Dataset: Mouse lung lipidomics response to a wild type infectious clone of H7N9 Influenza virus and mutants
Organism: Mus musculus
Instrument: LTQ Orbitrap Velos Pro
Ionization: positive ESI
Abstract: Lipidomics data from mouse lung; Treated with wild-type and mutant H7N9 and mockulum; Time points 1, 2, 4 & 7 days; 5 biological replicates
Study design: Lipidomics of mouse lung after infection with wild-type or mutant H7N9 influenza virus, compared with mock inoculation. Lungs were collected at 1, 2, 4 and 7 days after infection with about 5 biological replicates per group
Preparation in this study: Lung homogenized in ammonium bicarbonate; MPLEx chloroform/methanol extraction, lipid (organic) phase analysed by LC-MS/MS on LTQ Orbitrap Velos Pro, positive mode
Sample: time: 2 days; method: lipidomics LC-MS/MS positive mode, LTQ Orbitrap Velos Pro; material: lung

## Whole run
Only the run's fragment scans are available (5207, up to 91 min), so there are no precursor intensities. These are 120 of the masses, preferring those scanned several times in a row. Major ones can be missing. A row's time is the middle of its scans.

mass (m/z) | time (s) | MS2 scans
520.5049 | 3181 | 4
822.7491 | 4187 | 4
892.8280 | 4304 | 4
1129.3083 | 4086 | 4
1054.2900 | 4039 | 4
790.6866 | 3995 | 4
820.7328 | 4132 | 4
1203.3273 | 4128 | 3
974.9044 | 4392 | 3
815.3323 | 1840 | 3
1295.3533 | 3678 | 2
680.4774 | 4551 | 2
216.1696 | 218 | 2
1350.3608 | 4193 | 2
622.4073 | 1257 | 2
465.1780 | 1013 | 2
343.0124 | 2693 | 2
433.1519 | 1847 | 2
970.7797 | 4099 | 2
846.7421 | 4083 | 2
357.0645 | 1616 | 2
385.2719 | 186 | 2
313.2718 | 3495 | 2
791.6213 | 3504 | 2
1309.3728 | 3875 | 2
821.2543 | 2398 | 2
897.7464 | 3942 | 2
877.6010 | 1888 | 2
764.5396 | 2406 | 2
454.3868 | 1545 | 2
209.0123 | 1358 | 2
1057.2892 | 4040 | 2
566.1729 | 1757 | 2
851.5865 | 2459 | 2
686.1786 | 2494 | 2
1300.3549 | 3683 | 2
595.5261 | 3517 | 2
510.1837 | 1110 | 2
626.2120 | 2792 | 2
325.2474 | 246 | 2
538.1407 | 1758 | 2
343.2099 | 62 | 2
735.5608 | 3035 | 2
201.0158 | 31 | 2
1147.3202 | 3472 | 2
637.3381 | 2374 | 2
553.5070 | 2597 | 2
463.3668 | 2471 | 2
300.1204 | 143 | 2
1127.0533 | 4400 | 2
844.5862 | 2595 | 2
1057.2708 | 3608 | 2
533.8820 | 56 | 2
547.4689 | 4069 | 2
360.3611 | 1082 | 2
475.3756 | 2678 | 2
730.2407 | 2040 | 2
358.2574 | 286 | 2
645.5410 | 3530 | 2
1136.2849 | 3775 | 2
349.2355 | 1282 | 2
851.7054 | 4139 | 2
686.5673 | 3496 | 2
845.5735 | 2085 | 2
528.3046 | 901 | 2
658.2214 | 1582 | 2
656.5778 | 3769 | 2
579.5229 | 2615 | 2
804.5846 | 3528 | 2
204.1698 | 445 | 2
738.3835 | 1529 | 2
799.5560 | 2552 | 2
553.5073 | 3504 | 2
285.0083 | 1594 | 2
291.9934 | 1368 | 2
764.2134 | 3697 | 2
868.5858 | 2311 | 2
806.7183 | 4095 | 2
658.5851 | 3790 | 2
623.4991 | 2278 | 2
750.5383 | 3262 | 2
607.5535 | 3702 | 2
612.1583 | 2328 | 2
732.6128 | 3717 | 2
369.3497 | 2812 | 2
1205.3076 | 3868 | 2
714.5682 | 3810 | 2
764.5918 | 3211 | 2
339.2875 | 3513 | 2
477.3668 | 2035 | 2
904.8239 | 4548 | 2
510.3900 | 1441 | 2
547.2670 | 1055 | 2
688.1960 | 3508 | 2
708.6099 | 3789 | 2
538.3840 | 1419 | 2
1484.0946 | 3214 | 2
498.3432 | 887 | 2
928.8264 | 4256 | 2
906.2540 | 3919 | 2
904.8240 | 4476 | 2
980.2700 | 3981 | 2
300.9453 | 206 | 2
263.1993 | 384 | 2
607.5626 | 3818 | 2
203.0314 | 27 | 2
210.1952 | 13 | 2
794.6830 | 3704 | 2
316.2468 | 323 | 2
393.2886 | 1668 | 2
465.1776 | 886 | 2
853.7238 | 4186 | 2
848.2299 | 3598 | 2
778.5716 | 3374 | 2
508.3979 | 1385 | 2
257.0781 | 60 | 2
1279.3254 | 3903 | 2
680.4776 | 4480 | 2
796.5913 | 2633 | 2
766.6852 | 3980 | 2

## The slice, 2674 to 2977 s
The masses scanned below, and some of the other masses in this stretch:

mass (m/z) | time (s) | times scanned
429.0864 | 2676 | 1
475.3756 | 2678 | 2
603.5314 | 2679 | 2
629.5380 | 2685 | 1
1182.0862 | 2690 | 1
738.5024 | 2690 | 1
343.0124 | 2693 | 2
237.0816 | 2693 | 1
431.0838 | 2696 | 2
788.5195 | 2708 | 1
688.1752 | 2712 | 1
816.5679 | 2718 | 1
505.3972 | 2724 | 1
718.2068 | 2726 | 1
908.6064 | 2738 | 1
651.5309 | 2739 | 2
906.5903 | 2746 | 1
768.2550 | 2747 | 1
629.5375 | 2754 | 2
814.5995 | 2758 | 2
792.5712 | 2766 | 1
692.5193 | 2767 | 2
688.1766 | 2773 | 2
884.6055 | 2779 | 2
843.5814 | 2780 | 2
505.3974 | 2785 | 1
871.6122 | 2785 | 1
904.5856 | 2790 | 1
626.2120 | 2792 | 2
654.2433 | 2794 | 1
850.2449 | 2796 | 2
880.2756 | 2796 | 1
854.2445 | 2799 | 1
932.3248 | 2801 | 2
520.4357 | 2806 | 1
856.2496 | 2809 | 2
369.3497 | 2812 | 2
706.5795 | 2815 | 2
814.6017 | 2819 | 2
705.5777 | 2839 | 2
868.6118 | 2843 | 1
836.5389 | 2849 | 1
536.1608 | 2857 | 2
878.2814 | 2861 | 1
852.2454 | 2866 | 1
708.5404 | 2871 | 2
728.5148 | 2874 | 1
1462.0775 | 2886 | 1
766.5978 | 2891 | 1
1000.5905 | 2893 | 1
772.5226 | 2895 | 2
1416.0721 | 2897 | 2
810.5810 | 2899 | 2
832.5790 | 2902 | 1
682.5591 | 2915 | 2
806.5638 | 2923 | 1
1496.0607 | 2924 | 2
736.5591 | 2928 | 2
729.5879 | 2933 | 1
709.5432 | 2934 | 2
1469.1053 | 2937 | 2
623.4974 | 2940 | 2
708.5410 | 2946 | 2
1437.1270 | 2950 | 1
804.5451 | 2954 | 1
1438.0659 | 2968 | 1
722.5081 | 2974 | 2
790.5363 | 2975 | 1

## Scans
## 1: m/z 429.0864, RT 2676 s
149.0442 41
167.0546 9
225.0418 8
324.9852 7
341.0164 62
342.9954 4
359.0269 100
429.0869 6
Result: Reads as siloxane background ion. (p = 0.95)

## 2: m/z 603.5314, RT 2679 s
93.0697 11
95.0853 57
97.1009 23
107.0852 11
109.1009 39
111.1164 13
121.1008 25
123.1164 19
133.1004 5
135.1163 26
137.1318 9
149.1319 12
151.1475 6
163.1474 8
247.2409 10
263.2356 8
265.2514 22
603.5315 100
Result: Likely formula C39H72O5 ([M+H-H2O]+, ion C39H71O4+). (p = 0.96). Likely class: Glycerolipids.
Fragment ions: 93.0697 C7H9+; 95.0853 C7H11+; 97.1009 C7H13+; 107.0852 C8H11+; 109.1009 C8H13+; 111.1164 C8H15+; 121.1008 C9H13+; 123.1164 C9H15+; 133.1004 C10H13+; 135.1163 C10H15+; 137.1318 C10H17+; 149.1319 C11H17+; 151.1475 C11H19+; 163.1474 C12H19+; 247.2409 C18H31+; 263.2356 C18H31O+; 265.2514 C18H33O+; 603.5315 precursor

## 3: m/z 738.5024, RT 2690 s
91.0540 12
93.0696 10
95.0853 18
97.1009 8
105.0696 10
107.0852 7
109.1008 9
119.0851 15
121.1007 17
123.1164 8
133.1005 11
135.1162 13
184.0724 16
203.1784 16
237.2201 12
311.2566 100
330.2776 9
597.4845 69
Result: The ion is C41H73NO8P+. (p = 1.00).
Fragment ions: 91.0540 C7H7+; 93.0696 C7H9+; 95.0853 C7H11+; 97.1009 C7H13+; 105.0696 C8H9+; 107.0852 C8H11+; 109.1008 C8H13+; 119.0851 C9H11+; 121.1007 C9H13+; 123.1164 C9H15+; 133.1005 C10H13+; 135.1162 C10H15+; 184.0724 C5H15NO4P+; 203.1784 C15H23+; 237.2201 C16H29O+; 311.2566 C19H35O3+; 330.2776 C22H36NO+; 597.4845 C39H65O4+

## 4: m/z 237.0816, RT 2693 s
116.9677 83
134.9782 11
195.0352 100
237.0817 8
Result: Reads as inorganic or metal-containing ion. (p = 0.93)

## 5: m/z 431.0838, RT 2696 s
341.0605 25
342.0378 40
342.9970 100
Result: Candidate ion formulas, none certain: C15H19N4O9S+ 0.31.

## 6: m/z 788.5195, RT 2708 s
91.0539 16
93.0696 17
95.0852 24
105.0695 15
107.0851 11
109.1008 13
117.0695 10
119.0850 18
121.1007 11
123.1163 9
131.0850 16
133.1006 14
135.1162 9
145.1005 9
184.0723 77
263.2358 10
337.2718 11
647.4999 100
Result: The ion is C45H75NO8P+. (p = 1.00). Likely class: Glycerophospholipids.
Fragment ions: 91.0539 C7H7+; 93.0696 C7H9+; 95.0852 C7H11+; 105.0695 C8H9+; 107.0851 C8H11+; 109.1008 C8H13+; 117.0695 C9H9+; 119.0850 C9H11+; 121.1007 C9H13+; 123.1163 C9H15+; 131.0850 C10H11+; 133.1006 C10H13+; 135.1162 C10H15+; 145.1005 C11H13+; 184.0723 C5H15NO4P+; 263.2358 C18H31O+; 337.2718 C21H37O3+; 647.4999 C43H67O4+

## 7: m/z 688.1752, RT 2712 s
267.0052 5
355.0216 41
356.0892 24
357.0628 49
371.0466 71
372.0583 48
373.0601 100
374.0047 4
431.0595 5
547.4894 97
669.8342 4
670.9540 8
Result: Reads as siloxane background ion. This scan alone may not settle the call. (p = 0.87)

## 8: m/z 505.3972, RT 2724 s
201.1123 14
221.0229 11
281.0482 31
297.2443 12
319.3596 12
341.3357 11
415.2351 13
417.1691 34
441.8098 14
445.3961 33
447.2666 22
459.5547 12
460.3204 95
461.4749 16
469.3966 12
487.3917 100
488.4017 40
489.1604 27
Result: Best ion formula, uncertain: C30H53N2O4+.

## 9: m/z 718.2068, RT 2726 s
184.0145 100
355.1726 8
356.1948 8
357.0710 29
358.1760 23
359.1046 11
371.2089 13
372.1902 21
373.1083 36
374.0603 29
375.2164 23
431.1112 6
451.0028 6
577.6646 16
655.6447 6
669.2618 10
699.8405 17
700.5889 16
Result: Candidate ion formulas, none certain: C35H37NNaO14+ 0.08.

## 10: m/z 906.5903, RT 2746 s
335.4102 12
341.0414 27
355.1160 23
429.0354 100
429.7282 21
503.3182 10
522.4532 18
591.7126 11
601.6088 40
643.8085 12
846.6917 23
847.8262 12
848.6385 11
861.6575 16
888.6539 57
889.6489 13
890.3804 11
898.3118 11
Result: Best ion formula, uncertain: C47H87NO13P+. The selected precursor is its M+2 isotope peak.

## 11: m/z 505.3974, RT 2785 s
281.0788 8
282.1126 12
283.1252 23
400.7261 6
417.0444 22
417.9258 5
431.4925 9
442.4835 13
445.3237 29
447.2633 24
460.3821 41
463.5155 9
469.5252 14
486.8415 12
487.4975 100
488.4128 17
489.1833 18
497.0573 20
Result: Best ion formula, uncertain: C30H53N2O4+. This scan alone may not settle the call. Some main peaks are unassigned, so the spectrum may be mixed.

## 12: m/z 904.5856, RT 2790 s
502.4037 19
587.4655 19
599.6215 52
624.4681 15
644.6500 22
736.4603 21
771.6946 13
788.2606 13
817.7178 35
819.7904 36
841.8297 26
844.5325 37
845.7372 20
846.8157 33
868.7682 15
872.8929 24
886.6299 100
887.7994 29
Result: Best ion formula, uncertain: C47H87NO13P+. Some main peaks are unassigned, so the spectrum may be mixed.

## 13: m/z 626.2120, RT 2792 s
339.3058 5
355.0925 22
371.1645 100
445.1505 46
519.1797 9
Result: Reads as siloxane background ion. This scan alone may not settle the call. (p = 0.93)

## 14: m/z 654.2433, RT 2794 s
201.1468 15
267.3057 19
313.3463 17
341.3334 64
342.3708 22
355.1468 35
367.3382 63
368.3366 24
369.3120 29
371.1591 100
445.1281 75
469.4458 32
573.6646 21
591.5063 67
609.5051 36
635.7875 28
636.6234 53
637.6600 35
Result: Unassigned.

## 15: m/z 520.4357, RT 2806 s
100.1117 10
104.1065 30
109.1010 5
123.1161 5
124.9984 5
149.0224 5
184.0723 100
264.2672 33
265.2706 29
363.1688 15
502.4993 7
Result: By mass alone: 123.1161 C9H15+, 109.1010 C8H13+, 104.1065 C5H14NO+, 100.1117 C6H14N+. Candidate ion formulas, none certain: C29H62NO4S+ 0.14.

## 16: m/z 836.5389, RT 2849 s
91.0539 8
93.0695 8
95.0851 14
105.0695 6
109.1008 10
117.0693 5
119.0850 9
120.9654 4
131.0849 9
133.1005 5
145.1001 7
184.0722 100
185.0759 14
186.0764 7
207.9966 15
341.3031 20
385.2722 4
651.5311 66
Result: Likely formula C46H78NO10P ([M+H]+, ion C46H79NO10P+). (p = 0.97).
Fragment ions: 91.0539 C7H7+; 93.0695 C7H9+; 95.0851 C7H11+; 105.0695 C8H9+; 109.1008 C8H13+; 117.0693 C9H9+; 119.0850 C9H11+; 131.0849 C10H11+; 133.1005 C10H13+; 145.1001 C11H13+; 184.0722 C5H15NO4P+; 341.3031 C21H41O3+; 385.2722 C25H37O3+

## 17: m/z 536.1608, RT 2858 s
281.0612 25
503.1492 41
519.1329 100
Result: Reads as siloxane background ion. This scan alone may not settle the call. (p = 0.93)

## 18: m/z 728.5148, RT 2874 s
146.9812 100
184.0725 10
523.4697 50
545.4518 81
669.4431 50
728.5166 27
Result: Likely formula C38H76NO8P ([M+Na]+, ion C38H76NNaO8P+). (p = 0.90).
Fragment ions: 146.9812 C2H5NaO4P+; 669.4431 C35H67NaO8P+ (loss of C3H9N); 728.5166 precursor

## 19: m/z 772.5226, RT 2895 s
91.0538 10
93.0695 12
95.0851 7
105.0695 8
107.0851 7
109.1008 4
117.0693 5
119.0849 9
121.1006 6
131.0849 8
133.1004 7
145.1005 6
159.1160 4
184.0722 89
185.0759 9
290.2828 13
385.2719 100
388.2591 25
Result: The ion is C45H75NO7P+. (p = 0.99).
Fragment ions: 91.0538 C7H7+; 93.0695 C7H9+; 95.0851 C7H11+; 105.0695 C8H9+; 107.0851 C8H11+; 109.1008 C8H13+; 117.0693 C9H9+; 119.0849 C9H11+; 121.1006 C9H13+; 131.0849 C10H11+; 133.1004 C10H13+; 145.1005 C11H13+; 159.1160 C12H15+; 184.0722 C5H15NO4P+; 290.2828 C20H36N+; 388.2591 C20H39NO4P+

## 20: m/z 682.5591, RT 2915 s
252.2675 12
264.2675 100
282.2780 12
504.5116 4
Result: Likely formula C40H77NO8 ([M+H-H2O]+, ion C40H76NO7+). (p = 0.99).
Fragment ions: 252.2675 C17H34N+; 264.2675 C18H34N+; 282.2780 C18H36NO+; 504.5116 C34H66NO+

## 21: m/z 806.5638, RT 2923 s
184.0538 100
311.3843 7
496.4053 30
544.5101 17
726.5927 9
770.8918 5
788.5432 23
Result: Best ion formula, uncertain: C46H81NO8P+. Another ion of the same compound would help confirm this.

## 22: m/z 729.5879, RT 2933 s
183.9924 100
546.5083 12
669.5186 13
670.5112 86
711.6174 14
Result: Best ion formula, uncertain: C41H82N2O6P+. This scan alone may not settle the call.

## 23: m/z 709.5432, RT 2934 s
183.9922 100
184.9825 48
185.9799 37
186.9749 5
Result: Candidate ion formulas, none certain: C37H78N2O8P+ 0.17.

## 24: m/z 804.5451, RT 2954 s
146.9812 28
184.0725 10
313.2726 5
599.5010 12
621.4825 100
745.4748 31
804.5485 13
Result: Likely formula C44H80NO8P ([M+Na]+, ion C44H80NNaO8P+). (p = 0.95).
Fragment ions: 146.9812 C2H5NaO4P+; 313.2726 C19H37O3+; 745.4748 C41H71NaO8P+ (loss of C3H9N); 804.5485 precursor

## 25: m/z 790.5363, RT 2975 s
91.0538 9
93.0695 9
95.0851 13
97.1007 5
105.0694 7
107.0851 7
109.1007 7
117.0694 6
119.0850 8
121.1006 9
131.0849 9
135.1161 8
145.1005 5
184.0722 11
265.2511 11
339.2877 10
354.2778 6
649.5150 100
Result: The ion is C45H77NO8P+.

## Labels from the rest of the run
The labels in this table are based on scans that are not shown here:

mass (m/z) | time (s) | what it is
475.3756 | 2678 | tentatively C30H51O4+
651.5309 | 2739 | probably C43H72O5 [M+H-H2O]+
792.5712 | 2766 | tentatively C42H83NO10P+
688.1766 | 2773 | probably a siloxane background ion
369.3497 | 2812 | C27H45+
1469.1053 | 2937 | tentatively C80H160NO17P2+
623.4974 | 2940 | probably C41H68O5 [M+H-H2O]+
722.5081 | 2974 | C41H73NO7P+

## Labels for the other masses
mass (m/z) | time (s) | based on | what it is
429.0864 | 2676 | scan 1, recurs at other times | probably a siloxane background ion (perhaps background, or a peak's tail)
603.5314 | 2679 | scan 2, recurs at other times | probably C39H72O5 [M+H-H2O]+ (perhaps background, or a peak's tail)
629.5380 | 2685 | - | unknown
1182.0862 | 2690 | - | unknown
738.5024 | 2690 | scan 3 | C41H73NO8P+
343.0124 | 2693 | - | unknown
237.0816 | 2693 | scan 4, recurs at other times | probably an inorganic or metal-containing ion (perhaps background, or a peak's tail)
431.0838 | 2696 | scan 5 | unknown
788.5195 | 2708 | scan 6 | C45H75NO8P+
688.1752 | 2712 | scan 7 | probably a siloxane background ion
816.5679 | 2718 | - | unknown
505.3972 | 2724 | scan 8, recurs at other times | tentatively C30H53N2O4+ (perhaps background, or a peak's tail)
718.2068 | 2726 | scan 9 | unknown
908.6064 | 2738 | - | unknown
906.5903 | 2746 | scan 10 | perhaps an isotope peak of C47H87NO13P+
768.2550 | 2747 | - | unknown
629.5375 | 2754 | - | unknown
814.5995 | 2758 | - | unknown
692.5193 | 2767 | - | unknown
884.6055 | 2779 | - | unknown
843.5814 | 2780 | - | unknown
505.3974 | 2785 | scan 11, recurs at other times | tentatively C30H53N2O4+ (the spectrum may be mixed) (perhaps background, or a peak's tail)
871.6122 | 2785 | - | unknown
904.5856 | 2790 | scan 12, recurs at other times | tentatively C47H87NO13P+ (the spectrum may be mixed) (perhaps background, or a peak's tail)
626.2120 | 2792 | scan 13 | probably a siloxane background ion
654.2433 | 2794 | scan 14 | unknown
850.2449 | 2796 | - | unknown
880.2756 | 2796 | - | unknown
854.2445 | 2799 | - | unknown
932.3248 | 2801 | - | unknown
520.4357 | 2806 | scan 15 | unknown
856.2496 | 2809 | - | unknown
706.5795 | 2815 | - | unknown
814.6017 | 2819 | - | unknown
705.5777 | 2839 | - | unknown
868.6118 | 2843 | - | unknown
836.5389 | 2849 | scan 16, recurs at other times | probably C46H78NO10P [M+H]+ (perhaps background, or a peak's tail)
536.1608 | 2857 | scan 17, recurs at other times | probably a siloxane background ion (perhaps background, or a peak's tail)
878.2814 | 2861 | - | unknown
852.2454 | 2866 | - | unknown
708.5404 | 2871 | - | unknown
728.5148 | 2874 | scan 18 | probably C38H76NO8P [M+Na]+
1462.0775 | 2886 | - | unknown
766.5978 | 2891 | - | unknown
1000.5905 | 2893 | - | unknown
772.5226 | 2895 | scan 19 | C45H75NO7P+
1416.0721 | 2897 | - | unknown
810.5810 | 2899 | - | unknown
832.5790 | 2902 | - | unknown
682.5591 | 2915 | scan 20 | probably C40H77NO8 [M+H-H2O]+
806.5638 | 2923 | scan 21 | tentatively C46H81NO8P+
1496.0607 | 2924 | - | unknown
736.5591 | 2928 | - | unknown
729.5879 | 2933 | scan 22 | tentatively C41H82N2O6P+
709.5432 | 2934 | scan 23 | unknown
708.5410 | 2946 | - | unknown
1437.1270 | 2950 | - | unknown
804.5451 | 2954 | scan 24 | probably C44H80NO8P [M+Na]+
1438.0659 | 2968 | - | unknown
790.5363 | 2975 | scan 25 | probably C45H77NO8P+